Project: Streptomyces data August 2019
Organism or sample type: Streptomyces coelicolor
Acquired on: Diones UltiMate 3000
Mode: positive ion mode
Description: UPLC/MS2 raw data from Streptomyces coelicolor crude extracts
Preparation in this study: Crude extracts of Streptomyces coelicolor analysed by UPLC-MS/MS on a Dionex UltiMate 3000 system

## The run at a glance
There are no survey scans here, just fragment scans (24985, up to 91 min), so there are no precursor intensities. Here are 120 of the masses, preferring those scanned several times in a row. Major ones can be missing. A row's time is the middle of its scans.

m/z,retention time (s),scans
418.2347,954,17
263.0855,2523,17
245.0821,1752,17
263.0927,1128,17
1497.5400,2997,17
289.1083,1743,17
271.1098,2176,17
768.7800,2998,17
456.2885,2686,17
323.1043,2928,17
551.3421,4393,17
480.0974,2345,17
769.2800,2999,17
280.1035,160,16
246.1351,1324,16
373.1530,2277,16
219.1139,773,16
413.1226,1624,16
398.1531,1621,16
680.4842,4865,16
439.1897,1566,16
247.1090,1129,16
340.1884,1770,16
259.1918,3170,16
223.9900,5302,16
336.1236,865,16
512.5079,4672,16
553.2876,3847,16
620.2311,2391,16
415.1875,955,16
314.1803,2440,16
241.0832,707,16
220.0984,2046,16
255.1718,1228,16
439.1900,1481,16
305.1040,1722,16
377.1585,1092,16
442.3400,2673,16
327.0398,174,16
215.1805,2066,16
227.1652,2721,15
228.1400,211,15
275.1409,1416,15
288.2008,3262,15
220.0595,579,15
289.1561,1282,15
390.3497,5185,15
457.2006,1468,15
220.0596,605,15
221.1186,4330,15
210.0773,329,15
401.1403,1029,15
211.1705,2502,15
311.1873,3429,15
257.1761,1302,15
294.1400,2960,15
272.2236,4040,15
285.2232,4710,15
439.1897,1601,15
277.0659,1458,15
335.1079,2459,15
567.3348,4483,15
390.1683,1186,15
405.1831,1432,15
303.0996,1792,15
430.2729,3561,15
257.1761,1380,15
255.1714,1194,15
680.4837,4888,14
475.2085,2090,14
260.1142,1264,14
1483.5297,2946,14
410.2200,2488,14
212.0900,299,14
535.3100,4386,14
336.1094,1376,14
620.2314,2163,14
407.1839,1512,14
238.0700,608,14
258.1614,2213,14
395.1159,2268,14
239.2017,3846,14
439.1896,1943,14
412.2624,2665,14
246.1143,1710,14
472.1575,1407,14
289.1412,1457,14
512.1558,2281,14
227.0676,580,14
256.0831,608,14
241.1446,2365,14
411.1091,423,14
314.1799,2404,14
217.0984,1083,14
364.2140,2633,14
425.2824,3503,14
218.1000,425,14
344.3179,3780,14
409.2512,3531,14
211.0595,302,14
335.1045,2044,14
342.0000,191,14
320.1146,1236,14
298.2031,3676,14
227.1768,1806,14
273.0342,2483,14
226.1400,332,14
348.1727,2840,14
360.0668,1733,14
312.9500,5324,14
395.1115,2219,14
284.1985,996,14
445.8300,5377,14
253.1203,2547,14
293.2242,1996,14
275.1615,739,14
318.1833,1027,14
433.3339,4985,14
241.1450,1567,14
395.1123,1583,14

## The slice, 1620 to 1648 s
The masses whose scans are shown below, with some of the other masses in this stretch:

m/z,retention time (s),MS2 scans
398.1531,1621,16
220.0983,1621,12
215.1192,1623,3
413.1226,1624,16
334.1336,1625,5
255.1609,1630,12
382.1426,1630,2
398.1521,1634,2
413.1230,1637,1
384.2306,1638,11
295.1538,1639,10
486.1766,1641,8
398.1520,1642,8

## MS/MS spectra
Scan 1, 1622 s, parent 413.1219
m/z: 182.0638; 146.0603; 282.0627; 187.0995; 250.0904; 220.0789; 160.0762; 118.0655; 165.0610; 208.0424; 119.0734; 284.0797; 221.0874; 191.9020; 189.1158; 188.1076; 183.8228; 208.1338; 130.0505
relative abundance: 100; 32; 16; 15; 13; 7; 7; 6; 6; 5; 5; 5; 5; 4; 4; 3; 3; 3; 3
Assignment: Best ion formula, uncertain: C18H25N2O5S2+. (p = 0.65).
Peak formulas, by exact mass: 284.0797: C13H18NO2S2+ | 282.0627: C13H16NO2S2+ | 250.0904: C13H16NO2S+ | 220.0789: C12H14NOS+ | 208.0424: C10H10NO2S+ | 187.0995: C12H13NO+• | 182.0638: C9H12NOS+ | 160.0762: C10H10NO+ | 146.0603: C9H8NO+ | 118.0655: C8H8N+

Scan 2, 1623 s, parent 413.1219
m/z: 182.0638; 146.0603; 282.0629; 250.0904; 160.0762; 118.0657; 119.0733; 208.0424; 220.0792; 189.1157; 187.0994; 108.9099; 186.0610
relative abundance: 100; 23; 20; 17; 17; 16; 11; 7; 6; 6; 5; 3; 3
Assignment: Best ion formula, uncertain: C18H25N2O5S2+. (p = 0.65).
Peak formulas, by exact mass: 282.0629: C13H16NO2S2+ | 250.0904: C13H16NO2S+ | 220.0792: C12H14NOS+ | 208.0424: C10H10NO2S+ | 182.0638: C9H12NOS+ | 160.0762: C10H10NO+ | 146.0603: C9H8NO+ | 119.0733: C8H9N+• | 118.0657: C8H8N+

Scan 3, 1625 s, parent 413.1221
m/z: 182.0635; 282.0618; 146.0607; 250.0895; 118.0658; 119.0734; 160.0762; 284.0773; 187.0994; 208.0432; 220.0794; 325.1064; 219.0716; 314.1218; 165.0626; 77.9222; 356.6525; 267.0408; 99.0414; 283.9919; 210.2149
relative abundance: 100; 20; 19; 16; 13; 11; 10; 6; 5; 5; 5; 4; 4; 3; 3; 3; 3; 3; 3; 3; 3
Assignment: Best ion formula, uncertain: C18H25N2O5S2+. (p = 0.65).
Peak formulas, by exact mass: 325.1064: C15H21N2O2S2+ loss of C3H4O3 | 284.0773: C13H18NO2S2+ | 282.0618: C13H16NO2S2+ | 250.0895: C13H16NO2S+ | 220.0794: C12H14NOS+ | 208.0432: C10H10NO2S+ | 182.0635: C9H12NOS+ | 160.0762: C10H10NO+ | 146.0607: C9H8NO+ | 119.0734: C8H9N+• | 118.0658: C8H8N+

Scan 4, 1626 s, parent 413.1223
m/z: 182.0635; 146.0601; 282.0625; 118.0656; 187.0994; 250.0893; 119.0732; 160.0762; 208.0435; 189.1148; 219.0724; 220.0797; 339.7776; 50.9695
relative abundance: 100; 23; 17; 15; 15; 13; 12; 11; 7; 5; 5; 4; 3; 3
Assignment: Best ion formula, uncertain: C18H25N2O5S2+. (p = 0.65).
Peak formulas, by exact mass: 282.0625: C13H16NO2S2+ | 250.0893: C13H16NO2S+ | 208.0435: C10H10NO2S+ | 187.0994: C12H13NO+• | 182.0635: C9H12NOS+ | 160.0762: C10H10NO+ | 146.0601: C9H8NO+ | 119.0732: C8H9N+• | 118.0656: C8H8N+

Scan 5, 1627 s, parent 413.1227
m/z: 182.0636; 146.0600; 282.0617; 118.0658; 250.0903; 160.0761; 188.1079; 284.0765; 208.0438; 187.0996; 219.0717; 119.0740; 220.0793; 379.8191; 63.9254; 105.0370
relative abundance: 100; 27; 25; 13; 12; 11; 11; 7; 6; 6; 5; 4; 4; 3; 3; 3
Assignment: Best ion formula, uncertain: C18H25N2O5S2+. (p = 0.65).
Peak formulas, by exact mass: 284.0765: C13H18NO2S2+ | 282.0617: C13H16NO2S2+ | 250.0903: C13H16NO2S+ | 220.0793: C12H14NOS+ | 208.0438: C10H10NO2S+ | 188.1079: C12H14NO+ | 182.0636: C9H12NOS+ | 160.0761: C10H10NO+ | 146.0600: C9H8NO+ | 118.0658: C8H8N+

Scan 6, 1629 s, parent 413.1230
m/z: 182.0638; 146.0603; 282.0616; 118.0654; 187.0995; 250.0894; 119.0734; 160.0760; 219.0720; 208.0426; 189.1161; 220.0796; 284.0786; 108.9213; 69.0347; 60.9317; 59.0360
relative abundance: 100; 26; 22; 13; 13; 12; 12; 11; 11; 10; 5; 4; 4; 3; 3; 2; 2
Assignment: Best ion formula, uncertain: C18H25N2O5S2+. (p = 0.65).
Peak formulas, by exact mass: 282.0616: C13H16NO2S2+ | 250.0894: C13H16NO2S+ | 220.0796: C12H14NOS+ | 219.0720: C12H13NOS+• | 208.0426: C10H10NO2S+ | 187.0995: C12H13NO+• | 182.0638: C9H12NOS+ | 160.0760: C10H10NO+ | 146.0603: C9H8NO+ | 119.0734: C8H9N+• | 118.0654: C8H8N+

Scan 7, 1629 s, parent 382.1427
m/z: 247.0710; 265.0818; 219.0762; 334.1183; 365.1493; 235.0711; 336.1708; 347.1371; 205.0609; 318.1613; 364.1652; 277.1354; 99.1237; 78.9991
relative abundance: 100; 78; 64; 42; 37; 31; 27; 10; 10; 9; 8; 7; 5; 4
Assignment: Formula candidates: C20H20N3O5+, score 0.13. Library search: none.

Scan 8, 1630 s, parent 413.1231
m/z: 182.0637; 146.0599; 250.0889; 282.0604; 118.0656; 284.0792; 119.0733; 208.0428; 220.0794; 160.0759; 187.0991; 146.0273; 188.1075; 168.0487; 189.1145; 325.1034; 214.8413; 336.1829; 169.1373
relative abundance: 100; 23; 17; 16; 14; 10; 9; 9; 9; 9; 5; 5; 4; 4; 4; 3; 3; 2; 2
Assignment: Best ion formula, uncertain: C18H25N2O5S2+. (p = 0.65).
Peak formulas, by exact mass: 284.0792: C13H18NO2S2+ | 282.0604: C16H12NO2S+ | 250.0889: C13H16NO2S+ | 220.0794: C12H14NOS+ | 208.0428: C10H10NO2S+ | 182.0637: C9H12NOS+ | 160.0759: C10H10NO+ | 146.0599: C9H8NO+ | 146.0273: C5H8NO2S+ | 118.0656: C8H8N+

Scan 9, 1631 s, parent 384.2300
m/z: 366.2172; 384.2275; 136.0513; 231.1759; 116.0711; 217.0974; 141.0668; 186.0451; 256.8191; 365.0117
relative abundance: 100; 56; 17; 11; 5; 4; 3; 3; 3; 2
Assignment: C22H30N3O3+; most likely C22H29N3O3 as [M+H]+. No structure assigned. (p = 0.88).
Peak formulas, by exact mass: 384.2275: C22H30N3O3+ precursor | 366.2172: C22H28N3O2+ loss of H2O | 231.1759: C16H23O+ | 217.0974: C12H13N2O2+ | 136.0513: C6H6N3O+ | 116.0711: C5H10NO2+

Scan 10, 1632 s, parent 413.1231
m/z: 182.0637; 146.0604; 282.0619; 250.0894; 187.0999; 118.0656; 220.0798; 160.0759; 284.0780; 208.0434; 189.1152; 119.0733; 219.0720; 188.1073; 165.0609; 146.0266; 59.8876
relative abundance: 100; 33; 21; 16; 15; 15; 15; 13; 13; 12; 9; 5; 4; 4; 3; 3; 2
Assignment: Best ion formula, uncertain: C18H25N2O5S2+. (p = 0.65).
Peak formulas, by exact mass: 284.0780: C13H18NO2S2+ | 282.0619: C13H16NO2S2+ | 250.0894: C13H16NO2S+ | 220.0798: C12H14NOS+ | 208.0434: C10H10NO2S+ | 187.0999: C12H13NO+• | 182.0637: C9H12NOS+ | 160.0759: C10H10NO+ | 146.0604: C9H8NO+ | 118.0656: C8H8N+

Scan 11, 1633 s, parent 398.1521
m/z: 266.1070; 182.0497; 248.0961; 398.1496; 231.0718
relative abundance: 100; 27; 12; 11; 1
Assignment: Likely 2-Methylthioribosyl-trans-zeatin, CSc1nc(NCC=C(C)CO)c2ncn(C3OC(CO)C(O)C3O)c2n1 (C16H23N5O5S, [M+H]+). (p = 0.71).
Structure candidates for C16H23N5O5S [M+H]+, most likely first: 0.71 2-Methylthioribosyl-trans-zeatin, CSc1nc(NCC=C(C)CO)c2ncn(C3OC(CO)C(O)C3O)c2n1 | 0.29 none of these

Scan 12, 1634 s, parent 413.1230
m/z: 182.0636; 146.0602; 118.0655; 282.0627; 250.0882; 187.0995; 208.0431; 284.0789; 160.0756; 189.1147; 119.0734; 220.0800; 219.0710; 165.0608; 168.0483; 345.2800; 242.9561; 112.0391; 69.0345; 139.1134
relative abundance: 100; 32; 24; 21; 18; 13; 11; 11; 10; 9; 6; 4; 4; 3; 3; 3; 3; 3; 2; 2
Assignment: Best ion formula, uncertain: C18H25N2O5S2+. (p = 0.65).
Peak formulas, by exact mass: 284.0789: C13H18NO2S2+ | 282.0627: C13H16NO2S2+ | 250.0882: C16H12NO2+ | 208.0431: C10H10NO2S+ | 187.0995: C12H13NO+• | 182.0636: C9H12NOS+ | 160.0756: C10H10NO+ | 146.0602: C9H8NO+ | 118.0655: C8H8N+

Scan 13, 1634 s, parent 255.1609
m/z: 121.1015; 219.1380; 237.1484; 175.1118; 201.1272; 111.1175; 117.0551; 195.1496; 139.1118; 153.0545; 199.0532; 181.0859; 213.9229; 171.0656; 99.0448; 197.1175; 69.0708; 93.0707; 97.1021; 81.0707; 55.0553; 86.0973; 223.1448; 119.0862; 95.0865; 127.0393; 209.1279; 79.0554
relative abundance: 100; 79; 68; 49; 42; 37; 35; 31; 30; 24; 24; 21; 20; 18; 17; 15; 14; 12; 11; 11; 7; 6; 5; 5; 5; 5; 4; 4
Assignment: Composition C14H23O4+; not identified further. (p = 1.00).
Peak formulas, by exact mass: 237.1484: C14H21O3+ loss of H2O | 219.1380: C14H19O2+ loss of 2 H2O | 201.1272: C14H17O+ loss of 3 H2O | 197.1175: C11H17O3+ loss of C3H6O | 181.0859: C10H13O3+ loss of C4H10O | 175.1118: C12H15O+ | 171.0656: C8H11O4+ loss of C6H12 | 153.0545: C8H9O3+ | 139.1118: C9H15O+ | 127.0393: C6H7O3+ | 121.1015: C9H13+ | 119.0862: C9H11+ | 117.0551: C5H9O3+ | 111.1175: C8H15+ | 99.0448: C5H7O2+ | 97.1021: C7H13+ | 95.0865: C7H11+ | 93.0707: C7H9+ | 81.0707: C6H9+ | 69.0708: C5H9+ | 55.0553: C4H7+

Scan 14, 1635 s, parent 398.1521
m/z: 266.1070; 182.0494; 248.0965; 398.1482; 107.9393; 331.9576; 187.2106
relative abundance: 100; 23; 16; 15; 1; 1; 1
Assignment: Likely 2-Methylthioribosyl-trans-zeatin, CSc1nc(NCC=C(C)CO)c2ncn(C3OC(CO)C(O)C3O)c2n1 (C16H23N5O5S, [M+H]+). (p = 0.71).
Structure candidates for C16H23N5O5S [M+H]+, most likely first: 0.71 2-Methylthioribosyl-trans-zeatin, CSc1nc(NCC=C(C)CO)c2ncn(C3OC(CO)C(O)C3O)c2n1 | 0.29 none of these

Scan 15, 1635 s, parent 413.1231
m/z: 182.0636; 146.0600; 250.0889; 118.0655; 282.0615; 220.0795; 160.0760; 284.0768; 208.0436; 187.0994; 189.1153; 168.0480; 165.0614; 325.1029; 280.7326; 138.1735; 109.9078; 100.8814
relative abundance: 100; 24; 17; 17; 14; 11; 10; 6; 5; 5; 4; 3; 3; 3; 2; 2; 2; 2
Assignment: Best ion formula, uncertain: C18H25N2O5S2+. (p = 0.65).
Peak formulas, by exact mass: 284.0768: C13H18NO2S2+ | 282.0615: C13H16NO2S2+ | 250.0889: C13H16NO2S+ | 220.0795: C12H14NOS+ | 208.0436: C10H10NO2S+ | 182.0636: C9H12NOS+ | 160.0760: C10H10NO+ | 146.0600: C9H8NO+ | 118.0655: C8H8N+

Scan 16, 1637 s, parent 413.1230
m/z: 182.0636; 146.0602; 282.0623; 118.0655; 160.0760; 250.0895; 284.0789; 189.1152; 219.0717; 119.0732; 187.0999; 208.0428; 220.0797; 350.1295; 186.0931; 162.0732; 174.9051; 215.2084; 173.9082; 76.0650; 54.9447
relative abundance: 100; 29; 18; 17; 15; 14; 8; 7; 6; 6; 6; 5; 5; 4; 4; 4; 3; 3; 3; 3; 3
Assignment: Best ion formula, uncertain: C18H25N2O5S2+. (p = 0.65).
Peak formulas, by exact mass: 284.0789: C13H18NO2S2+ | 282.0623: C13H16NO2S2+ | 250.0895: C13H16NO2S+ | 220.0797: C12H14NOS+ | 208.0428: C10H10NO2S+ | 182.0636: C9H12NOS+ | 160.0760: C10H10NO+ | 146.0602: C9H8NO+ | 118.0655: C8H8N+

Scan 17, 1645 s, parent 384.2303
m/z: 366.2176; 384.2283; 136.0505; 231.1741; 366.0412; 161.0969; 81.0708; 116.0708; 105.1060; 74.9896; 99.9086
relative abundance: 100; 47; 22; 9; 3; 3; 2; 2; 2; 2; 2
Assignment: C22H30N3O3+; most likely C22H29N3O3 as [M+H]+. No structure assigned. (p = 0.88).
Peak formulas, by exact mass: 384.2283: C22H30N3O3+ precursor | 366.2176: C22H28N3O2+ loss of H2O | 231.1741: C16H23O+ | 136.0505: C6H6N3O+

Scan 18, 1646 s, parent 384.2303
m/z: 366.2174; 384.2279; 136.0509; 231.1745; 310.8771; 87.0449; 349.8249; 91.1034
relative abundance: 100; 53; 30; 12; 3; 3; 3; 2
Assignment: C22H30N3O3+; most likely C22H29N3O3 as [M+H]+. No structure assigned. (p = 0.89).
Peak formulas, by exact mass: 384.2279: C22H30N3O3+ precursor | 366.2174: C22H28N3O2+ loss of H2O | 231.1745: C16H23O+ | 136.0509: C6H6N3O+

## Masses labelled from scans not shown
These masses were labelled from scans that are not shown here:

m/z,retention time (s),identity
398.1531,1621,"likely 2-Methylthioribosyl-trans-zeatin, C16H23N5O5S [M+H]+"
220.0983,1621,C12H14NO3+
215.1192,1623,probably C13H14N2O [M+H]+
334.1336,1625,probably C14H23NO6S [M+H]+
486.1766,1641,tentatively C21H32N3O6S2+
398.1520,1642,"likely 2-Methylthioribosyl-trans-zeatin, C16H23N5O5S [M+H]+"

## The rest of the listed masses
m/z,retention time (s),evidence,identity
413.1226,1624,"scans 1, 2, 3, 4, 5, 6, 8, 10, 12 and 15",tentatively C18H25N2O5S2+
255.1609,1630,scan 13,C14H23O4+
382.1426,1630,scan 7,unassigned
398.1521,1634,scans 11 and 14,"likely 2-Methylthioribosyl-trans-zeatin, C16H23N5O5S [M+H]+"
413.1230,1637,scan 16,tentatively C18H25N2O5S2+
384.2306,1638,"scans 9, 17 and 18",probably C22H29N3O3 [M+H]+
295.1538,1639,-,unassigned